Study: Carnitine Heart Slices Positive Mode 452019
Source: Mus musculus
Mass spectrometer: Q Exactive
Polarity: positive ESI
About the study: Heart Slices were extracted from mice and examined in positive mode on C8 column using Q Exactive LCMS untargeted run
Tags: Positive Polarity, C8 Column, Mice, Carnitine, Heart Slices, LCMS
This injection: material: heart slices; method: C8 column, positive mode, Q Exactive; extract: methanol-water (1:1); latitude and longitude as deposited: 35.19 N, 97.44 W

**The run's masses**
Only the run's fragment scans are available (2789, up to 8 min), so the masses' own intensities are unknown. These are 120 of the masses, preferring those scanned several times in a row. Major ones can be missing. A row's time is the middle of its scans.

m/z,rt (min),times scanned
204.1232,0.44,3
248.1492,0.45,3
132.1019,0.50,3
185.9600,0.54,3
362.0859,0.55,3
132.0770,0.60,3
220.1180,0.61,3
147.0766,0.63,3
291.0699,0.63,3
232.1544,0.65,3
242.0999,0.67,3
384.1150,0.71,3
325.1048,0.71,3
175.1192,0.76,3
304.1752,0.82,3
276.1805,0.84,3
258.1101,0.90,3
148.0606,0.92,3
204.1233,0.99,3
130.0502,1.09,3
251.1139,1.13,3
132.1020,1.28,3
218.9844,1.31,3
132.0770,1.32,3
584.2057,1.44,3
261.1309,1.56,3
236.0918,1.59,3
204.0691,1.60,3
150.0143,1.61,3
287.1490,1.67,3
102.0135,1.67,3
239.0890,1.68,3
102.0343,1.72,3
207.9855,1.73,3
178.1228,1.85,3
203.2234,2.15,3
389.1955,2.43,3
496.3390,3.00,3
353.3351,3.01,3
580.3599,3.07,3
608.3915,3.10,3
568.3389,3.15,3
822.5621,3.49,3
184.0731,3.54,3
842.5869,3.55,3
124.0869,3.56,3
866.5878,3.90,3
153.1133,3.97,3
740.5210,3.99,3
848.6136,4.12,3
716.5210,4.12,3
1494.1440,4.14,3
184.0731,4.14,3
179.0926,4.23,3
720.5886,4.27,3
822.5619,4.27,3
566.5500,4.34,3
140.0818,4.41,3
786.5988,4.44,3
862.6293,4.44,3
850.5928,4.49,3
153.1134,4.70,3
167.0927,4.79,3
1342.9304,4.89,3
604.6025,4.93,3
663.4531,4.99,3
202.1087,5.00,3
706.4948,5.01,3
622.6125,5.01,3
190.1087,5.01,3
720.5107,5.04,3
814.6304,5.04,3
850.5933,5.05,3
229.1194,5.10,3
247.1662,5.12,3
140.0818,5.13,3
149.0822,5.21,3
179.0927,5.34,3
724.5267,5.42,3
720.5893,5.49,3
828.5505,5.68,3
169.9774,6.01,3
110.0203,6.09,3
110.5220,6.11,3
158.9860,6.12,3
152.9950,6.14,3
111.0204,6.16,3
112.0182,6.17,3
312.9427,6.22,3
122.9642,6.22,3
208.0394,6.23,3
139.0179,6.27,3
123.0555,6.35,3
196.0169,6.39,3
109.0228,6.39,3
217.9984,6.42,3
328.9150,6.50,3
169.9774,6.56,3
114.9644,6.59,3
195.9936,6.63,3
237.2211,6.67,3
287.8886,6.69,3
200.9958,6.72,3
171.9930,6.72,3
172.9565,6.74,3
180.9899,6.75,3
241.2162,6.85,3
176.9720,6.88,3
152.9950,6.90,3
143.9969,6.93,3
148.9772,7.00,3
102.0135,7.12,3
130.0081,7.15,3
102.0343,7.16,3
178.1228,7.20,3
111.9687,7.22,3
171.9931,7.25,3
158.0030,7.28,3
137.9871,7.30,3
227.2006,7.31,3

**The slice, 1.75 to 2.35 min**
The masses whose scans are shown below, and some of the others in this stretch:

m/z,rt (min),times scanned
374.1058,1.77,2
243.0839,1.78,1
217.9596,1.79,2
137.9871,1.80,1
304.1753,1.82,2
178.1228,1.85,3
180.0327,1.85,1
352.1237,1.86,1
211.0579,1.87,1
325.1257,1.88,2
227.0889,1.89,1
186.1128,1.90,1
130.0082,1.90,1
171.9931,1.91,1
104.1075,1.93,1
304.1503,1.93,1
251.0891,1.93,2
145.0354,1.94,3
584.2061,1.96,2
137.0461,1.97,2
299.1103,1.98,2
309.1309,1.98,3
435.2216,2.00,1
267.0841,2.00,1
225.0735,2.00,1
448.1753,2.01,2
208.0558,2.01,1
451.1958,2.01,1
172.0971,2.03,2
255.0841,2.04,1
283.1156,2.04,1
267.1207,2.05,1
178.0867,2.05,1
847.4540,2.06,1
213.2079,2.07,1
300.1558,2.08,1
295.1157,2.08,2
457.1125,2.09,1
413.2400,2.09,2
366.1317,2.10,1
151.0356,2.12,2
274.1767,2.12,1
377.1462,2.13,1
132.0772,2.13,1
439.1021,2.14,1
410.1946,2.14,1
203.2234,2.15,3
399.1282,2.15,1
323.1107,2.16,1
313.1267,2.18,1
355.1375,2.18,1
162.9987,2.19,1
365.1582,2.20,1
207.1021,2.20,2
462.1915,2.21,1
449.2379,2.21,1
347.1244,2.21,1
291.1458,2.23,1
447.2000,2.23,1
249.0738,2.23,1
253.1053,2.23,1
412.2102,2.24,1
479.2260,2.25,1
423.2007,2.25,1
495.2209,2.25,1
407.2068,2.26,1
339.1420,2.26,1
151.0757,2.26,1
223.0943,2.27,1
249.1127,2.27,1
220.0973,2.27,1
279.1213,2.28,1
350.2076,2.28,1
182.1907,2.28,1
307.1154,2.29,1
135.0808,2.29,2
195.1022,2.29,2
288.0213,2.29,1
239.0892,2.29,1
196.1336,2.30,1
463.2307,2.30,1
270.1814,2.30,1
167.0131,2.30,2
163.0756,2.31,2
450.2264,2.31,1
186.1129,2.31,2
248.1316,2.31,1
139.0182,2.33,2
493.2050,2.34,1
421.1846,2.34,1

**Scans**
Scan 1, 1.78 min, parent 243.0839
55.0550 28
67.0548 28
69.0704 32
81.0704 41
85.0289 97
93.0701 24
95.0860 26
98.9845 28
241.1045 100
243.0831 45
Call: Fragments with one fitting formula: 85.0289 C4H5O2+, 81.0704 C6H9+, 69.0704 C5H9+, 67.0548 C5H7+, 55.0550 C4H7+.

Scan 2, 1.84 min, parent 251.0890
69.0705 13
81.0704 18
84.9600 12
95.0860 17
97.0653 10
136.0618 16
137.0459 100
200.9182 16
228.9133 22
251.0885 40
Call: Fragments with one fitting formula: 97.0653 C6H9O+, 95.0860 C7H11+, 81.0704 C6H9+, 69.0705 C5H9+.

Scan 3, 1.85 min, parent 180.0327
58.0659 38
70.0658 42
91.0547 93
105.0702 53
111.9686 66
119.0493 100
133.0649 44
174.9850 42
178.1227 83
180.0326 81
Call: Best ion formula, uncertain: C5H10NO4S+. This spectrum alone may not be enough to confirm it. Some main peaks are unassigned, so the spectrum may be mixed.

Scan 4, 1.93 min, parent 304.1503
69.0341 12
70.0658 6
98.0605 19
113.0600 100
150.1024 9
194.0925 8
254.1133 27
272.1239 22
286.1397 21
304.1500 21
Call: Peaks explained: 254.1133 C11H16N3O4+, 113.0600 C6H9O2+. Ion C12H22N3O6+; neutral C12H21N3O6, RDBE 4; structure open.

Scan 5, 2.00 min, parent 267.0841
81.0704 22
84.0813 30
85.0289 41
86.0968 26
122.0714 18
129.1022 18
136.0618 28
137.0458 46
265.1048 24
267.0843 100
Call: Fragments with one fitting formula: 122.0714 C6H8N3+, 86.0968 C5H12N+, 85.0289 C4H5O2+, 84.0813 C5H10N+, 81.0704 C6H9+.

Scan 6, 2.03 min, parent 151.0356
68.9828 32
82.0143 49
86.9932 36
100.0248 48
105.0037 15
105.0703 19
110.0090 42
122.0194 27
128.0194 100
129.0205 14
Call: Not annotated.

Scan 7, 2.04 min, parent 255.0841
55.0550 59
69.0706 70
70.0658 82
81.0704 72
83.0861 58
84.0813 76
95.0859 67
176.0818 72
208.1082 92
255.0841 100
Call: Fragments with one fitting formula: 95.0859 C7H11+, 84.0813 C5H10N+, 81.0704 C6H9+, 70.0658 C4H8N+, 69.0706 C5H9+.

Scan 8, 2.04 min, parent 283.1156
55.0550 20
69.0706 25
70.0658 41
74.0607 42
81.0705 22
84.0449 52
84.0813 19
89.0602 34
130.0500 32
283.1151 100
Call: Fragments with one fitting formula: 130.0500 C5H8NO3+, 89.0602 C4H9O2+, 84.0449 C4H6NO+, 74.0607 C3H8NO+, 70.0658 C4H8N+.

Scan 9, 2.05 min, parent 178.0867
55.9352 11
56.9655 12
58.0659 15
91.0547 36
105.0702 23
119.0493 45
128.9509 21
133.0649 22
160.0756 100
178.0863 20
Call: Fragments: 160.0756 C10H10NO+, 133.0649 C9H9O+, 119.0493 C8H7O+, 105.0702 C8H9+, 91.0547 C7H7+, 58.0659 C3H8N+. C10H12NO2+; most likely C10H11NO2 as [M+H]+. No structure assigned.

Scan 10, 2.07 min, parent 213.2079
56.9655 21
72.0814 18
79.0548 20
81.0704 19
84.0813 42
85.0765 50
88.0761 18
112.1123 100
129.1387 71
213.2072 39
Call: Best ion formula, uncertain: C11H25N4+. This spectrum alone may not be enough to confirm it.

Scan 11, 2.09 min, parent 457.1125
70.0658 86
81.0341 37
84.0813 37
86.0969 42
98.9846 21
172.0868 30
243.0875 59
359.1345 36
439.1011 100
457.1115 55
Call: Peaks explained: 439.1011 C17H20N4O8P+, 84.0813 C5H10N+, 81.0341 C5H5O+, 70.0658 C4H8N+. [M+H]+ of C17H21N4O9P. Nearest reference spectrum flavin mononucleotide, C(OP(=O)(O)O)C(O)C(O)C(O)Cn1c2nc(=O)[nH]c(=O)c-2nc2cc(C)c(C)cc21; the fit is partial, so an isomer is as likely.

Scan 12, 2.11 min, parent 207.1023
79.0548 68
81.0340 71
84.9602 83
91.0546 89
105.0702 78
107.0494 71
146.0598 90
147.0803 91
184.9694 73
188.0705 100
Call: Fragments with one fitting formula: 107.0494 C7H7O+, 105.0702 C8H9+, 91.0546 C7H7+, 81.0340 C5H5O+, 79.0548 C6H7+.

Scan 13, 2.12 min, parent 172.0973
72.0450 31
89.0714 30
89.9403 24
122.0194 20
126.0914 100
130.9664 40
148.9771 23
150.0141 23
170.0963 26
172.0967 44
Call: Mass differences fit CH2O2 to 126.0914. Assigned product ions: 126.0914 C7H12NO+, 72.0450 C3H6NO+. Best ion formula, uncertain: C8H14NO3+.

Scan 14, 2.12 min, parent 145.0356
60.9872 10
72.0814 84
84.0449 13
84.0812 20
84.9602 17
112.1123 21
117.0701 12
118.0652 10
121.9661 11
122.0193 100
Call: Fragments with one fitting formula: 84.0449 C4H6NO+.

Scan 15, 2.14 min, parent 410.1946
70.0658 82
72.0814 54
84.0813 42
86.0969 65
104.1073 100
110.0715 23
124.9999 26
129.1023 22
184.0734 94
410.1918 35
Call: Fragments with one fitting formula: 104.1073 C5H14NO+, 86.0969 C5H12N+, 84.0813 C5H10N+, 72.0814 C4H10N+, 70.0658 C4H8N+.

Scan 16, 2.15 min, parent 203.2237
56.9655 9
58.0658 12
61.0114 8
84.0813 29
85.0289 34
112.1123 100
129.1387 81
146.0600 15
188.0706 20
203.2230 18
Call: Fragments: 129.1387 C7H17N2+, 84.0813 C5H10N+. Ion formula C10H27N4+; adduct and structure open. Some main peaks are unassigned, so the spectrum may be mixed.

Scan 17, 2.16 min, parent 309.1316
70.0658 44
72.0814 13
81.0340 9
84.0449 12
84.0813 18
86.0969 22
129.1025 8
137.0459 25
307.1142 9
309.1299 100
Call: Fragments with one fitting formula: 86.0969 C5H12N+, 84.0813 C5H10N+, 84.0449 C4H6NO+, 72.0814 C4H10N+, 70.0658 C4H8N+.

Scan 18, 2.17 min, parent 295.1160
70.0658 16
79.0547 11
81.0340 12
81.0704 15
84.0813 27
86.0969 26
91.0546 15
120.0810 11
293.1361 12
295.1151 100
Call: Fragments with one fitting formula: 91.0546 C7H7+, 86.0969 C5H12N+, 84.0813 C5H10N+, 81.0704 C6H9+, 70.0658 C4H8N+.

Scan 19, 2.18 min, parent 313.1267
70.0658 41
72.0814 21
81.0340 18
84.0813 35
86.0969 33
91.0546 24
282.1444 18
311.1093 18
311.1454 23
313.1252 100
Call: Fragments with one fitting formula: 91.0546 C7H7+, 86.0969 C5H12N+, 84.0813 C5H10N+, 72.0814 C4H10N+, 70.0658 C4H8N+.

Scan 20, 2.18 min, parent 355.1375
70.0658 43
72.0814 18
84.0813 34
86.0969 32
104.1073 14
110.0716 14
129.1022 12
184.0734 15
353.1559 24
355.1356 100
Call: Fragments with one fitting formula: 110.0716 C5H8N3+, 86.0969 C5H12N+, 84.0813 C5H10N+, 72.0814 C4H10N+, 70.0658 C4H8N+.

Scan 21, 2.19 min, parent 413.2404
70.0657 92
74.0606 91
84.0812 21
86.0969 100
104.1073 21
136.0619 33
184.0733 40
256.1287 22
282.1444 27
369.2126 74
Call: Fragments with one fitting formula: 104.1073 C5H14NO+, 86.0969 C5H12N+, 84.0812 C5H10N+, 74.0606 C3H8NO+, 70.0657 C4H8N+.

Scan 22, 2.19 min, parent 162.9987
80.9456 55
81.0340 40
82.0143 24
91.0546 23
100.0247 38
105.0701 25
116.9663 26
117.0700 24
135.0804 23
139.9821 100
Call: Reads as inorganic or metal-containing ion. This scan alone may not settle the call.

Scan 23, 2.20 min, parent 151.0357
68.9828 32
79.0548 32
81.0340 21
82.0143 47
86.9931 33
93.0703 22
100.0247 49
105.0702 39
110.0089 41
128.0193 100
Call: Reads as magnesium adduct ion (MgC5H7N2O2+). This scan alone may not settle the call.

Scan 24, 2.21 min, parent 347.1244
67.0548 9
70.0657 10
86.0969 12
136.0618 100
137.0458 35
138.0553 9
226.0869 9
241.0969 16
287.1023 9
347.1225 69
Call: Fragments with one fitting formula: 138.0553 C7H8NO2+, 86.0969 C5H12N+, 70.0657 C4H8N+, 67.0548 C5H7+.

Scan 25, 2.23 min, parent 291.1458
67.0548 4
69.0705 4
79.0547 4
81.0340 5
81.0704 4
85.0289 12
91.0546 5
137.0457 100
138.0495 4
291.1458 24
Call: Fragments with one fitting formula: 85.0289 C4H5O2+. Ranked ion formulas (unconfirmed): C14H19N4O3+ 0.16.

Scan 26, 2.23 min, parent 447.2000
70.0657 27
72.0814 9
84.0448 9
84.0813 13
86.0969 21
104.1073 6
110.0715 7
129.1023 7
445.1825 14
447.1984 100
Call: Fragments with one fitting formula: 86.0969 C5H12N+, 84.0813 C5H10N+, 84.0448 C4H6NO+, 72.0814 C4H10N+, 70.0657 C4H8N+.

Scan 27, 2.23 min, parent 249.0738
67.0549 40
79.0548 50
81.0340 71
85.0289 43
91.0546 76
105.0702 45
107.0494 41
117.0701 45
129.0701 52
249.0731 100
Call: Best ion formula, uncertain: C11H14NaO5+. This ion alone may not settle the call.

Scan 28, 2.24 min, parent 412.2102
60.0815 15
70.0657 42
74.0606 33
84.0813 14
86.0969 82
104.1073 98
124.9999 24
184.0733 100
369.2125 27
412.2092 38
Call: Assigned product ions: 184.0733 C5H15NO4P+, 124.9999 C2H6O4P+, 104.1073 C5H14NO+, 86.0969 C5H12N+, 74.0606 C3H8NO+, 70.0657 C4H8N+. Best ion formula, uncertain: C17H35NO8P+.

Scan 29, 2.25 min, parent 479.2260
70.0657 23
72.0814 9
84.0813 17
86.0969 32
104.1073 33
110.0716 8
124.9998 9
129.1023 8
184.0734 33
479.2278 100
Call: Fragments with one fitting formula: 104.1073 C5H14NO+, 86.0969 C5H12N+, 84.0813 C5H10N+, 72.0814 C4H10N+, 70.0657 C4H8N+.

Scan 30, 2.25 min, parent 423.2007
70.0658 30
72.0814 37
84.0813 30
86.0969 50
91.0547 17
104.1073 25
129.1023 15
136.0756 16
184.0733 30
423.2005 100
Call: Fragments with one fitting formula: 104.1073 C5H14NO+, 86.0969 C5H12N+, 84.0813 C5H10N+, 72.0814 C4H10N+, 70.0658 C4H8N+.

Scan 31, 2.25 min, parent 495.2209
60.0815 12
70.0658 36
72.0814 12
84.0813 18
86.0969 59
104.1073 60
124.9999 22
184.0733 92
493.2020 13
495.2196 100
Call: Fragments with one fitting formula: 104.1073 C5H14NO+, 86.0969 C5H12N+, 84.0813 C5H10N+, 72.0814 C4H10N+, 70.0658 C4H8N+.

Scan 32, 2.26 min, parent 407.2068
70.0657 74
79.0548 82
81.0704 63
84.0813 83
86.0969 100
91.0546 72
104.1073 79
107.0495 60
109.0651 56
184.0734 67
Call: Fragments with one fitting formula: 104.1073 C5H14NO+, 86.0969 C5H12N+, 84.0813 C5H10N+, 79.0548 C6H7+, 70.0657 C4H8N+. Ranked ion formulas (unconfirmed): C23H27N4O3+ 0.41.

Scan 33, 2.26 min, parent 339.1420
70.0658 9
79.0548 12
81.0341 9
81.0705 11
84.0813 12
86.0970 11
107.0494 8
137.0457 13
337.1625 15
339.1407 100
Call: Fragments with one fitting formula: 86.0970 C5H12N+, 84.0813 C5H10N+, 81.0705 C6H9+, 79.0548 C6H7+, 70.0658 C4H8N+.

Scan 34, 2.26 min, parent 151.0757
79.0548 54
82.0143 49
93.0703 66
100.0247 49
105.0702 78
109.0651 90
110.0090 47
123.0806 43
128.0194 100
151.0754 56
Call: Mass differences fit CO to 123.0806, C2H2O to 109.0651, CH2O2 to 105.0702. Assigned ions: 109.0651 C7H9O+, 105.0702 C8H9+. Ion formula C9H11O2+; adduct and structure open.

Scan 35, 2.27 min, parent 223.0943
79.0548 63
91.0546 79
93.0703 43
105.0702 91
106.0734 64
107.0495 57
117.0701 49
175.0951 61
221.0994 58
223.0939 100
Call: C10H16NaO4+; most likely C10H16O4 as [M+Na]+. No structure assigned. This scan alone may not settle the call.

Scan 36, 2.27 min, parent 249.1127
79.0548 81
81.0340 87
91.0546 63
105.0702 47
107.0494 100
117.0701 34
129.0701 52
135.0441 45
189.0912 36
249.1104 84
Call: Mass differences fit C5H8O4 to 117.0701. Fragments with one fitting formula: 129.0701 C10H9+, 107.0494 C7H7O+, 91.0546 C7H7+, 81.0340 C5H5O+, 79.0548 C6H7+. Ranked ion formulas (unconfirmed): C14H17O4+ 0.86.

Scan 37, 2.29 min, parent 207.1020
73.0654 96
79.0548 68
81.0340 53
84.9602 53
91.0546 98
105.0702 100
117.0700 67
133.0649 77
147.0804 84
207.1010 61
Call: Assigned product ions: 147.0804 C10H11O+, 133.0649 C9H9O+, 105.0702 C8H9+, 91.0546 C7H7+, 79.0548 C6H7+, 73.0654 C4H9O+. Ion formula C12H15O3+; adduct and structure open.

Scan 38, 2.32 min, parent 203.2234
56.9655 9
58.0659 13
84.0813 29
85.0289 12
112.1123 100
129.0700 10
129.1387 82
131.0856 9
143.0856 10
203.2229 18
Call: Fragments: 129.1387 C7H17N2+, 84.0813 C5H10N+, 58.0659 C3H8N+. C10H27N4+; most likely C10H26N4 as [M+H]+. No structure assigned. Class: Organonitrogen compounds.
Candidates for C10H26N4 [M+H]+, with the chance of each: Spermine, NCCCNCCCCNCCCN 26%; Thermospermine, NCCCCNCCCNCCCN 10%; something else 64%

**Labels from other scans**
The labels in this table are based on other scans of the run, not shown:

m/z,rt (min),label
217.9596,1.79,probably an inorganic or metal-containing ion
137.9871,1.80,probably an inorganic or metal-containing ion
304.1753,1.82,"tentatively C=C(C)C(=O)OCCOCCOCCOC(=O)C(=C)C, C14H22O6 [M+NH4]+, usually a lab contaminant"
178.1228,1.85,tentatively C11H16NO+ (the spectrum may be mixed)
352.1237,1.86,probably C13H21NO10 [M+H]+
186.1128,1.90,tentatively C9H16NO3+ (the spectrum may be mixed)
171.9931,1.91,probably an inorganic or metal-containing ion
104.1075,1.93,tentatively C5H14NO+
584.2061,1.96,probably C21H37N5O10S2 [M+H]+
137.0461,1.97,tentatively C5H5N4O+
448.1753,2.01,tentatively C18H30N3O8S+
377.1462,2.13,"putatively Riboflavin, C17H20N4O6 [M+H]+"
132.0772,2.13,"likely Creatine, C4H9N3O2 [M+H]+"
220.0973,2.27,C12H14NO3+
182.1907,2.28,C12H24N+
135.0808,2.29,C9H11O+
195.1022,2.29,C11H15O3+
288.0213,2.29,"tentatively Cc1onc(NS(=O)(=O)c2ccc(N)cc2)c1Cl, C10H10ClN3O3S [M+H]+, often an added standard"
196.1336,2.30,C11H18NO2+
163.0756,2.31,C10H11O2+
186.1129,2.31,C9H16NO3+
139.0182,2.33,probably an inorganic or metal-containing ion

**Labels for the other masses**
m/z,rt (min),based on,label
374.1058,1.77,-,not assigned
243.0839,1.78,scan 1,not assigned
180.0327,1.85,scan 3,tentatively C5H10NO4S+ (the spectrum may be mixed)
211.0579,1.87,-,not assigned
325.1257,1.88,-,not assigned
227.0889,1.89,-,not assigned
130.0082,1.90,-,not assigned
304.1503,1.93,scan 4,C12H22N3O6+
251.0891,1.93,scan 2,not assigned
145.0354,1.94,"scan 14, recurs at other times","not assigned (perhaps background, or a peak's tail)"
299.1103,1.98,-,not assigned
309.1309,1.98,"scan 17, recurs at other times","not assigned (perhaps background, or a peak's tail)"
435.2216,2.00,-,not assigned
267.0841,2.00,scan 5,not assigned
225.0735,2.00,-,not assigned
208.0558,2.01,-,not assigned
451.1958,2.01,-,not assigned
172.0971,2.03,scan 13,tentatively C8H14NO3+
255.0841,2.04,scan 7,not assigned
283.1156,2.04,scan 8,not assigned
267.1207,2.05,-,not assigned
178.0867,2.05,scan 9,probably C10H11NO2 [M+H]+
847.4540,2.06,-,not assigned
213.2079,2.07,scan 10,tentatively C11H25N4+
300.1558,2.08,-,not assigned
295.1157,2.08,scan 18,not assigned
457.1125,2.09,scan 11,"tentatively flavin mononucleotide or an isomer, C17H21N4O9P [M+H]+"
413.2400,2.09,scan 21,not assigned
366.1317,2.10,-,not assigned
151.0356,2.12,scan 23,probably a magnesium adduct ion
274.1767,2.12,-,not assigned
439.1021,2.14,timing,probably [M+H-H2O]+ of the molecule that gives 457.1125 (tentatively flavin mononucleotide or an isomer)
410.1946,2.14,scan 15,not assigned
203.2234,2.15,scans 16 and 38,probably C10H26N4 [M+H]+
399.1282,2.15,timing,probably [M+Na]+ of the molecule that gives 377.1462 (putatively Riboflavin)
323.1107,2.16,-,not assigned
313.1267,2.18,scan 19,not assigned
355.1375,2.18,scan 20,not assigned
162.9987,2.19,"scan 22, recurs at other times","probably an inorganic or metal-containing ion (perhaps background, or a peak's tail)"
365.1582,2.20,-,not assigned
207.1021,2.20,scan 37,C12H15O3+
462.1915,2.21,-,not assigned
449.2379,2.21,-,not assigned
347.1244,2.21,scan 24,not assigned
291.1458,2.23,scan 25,not assigned
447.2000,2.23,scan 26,not assigned
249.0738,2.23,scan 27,tentatively C11H14NaO5+
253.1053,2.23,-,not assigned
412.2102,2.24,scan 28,tentatively C17H35NO8P+
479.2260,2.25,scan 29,not assigned
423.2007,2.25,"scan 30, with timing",probably [2M+Na]+ of the molecule that gives 223.0943 (C10H16O4)
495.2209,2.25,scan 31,not assigned
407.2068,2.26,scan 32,not assigned
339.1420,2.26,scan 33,not assigned
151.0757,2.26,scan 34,C9H11O2+
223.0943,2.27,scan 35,probably C10H16O4 [M+Na]+
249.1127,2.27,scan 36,not assigned
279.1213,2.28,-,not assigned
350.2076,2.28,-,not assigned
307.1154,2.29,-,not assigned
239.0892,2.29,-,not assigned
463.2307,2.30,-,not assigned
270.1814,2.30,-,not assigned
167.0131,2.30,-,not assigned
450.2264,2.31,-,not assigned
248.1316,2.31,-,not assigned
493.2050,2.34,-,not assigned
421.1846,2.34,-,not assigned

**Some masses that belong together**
- At 2.09 min, 2 masses probably come from one molecule, tentatively flavin mononucleotide or an isomer (C17H21N4O9P): 457.1125 [M+H]+ and 439.1021 [M+H-H2O]+.
- At 2.13 min, 2 masses probably come from one molecule, putatively Riboflavin (C17H20N4O6): 377.1462 [M+H]+ and 399.1282 [M+Na]+.
- At 2.27 min, 2 masses probably come from one molecule, C10H16O4: 223.0943 [M+Na]+ and 423.2007 [2M+Na]+.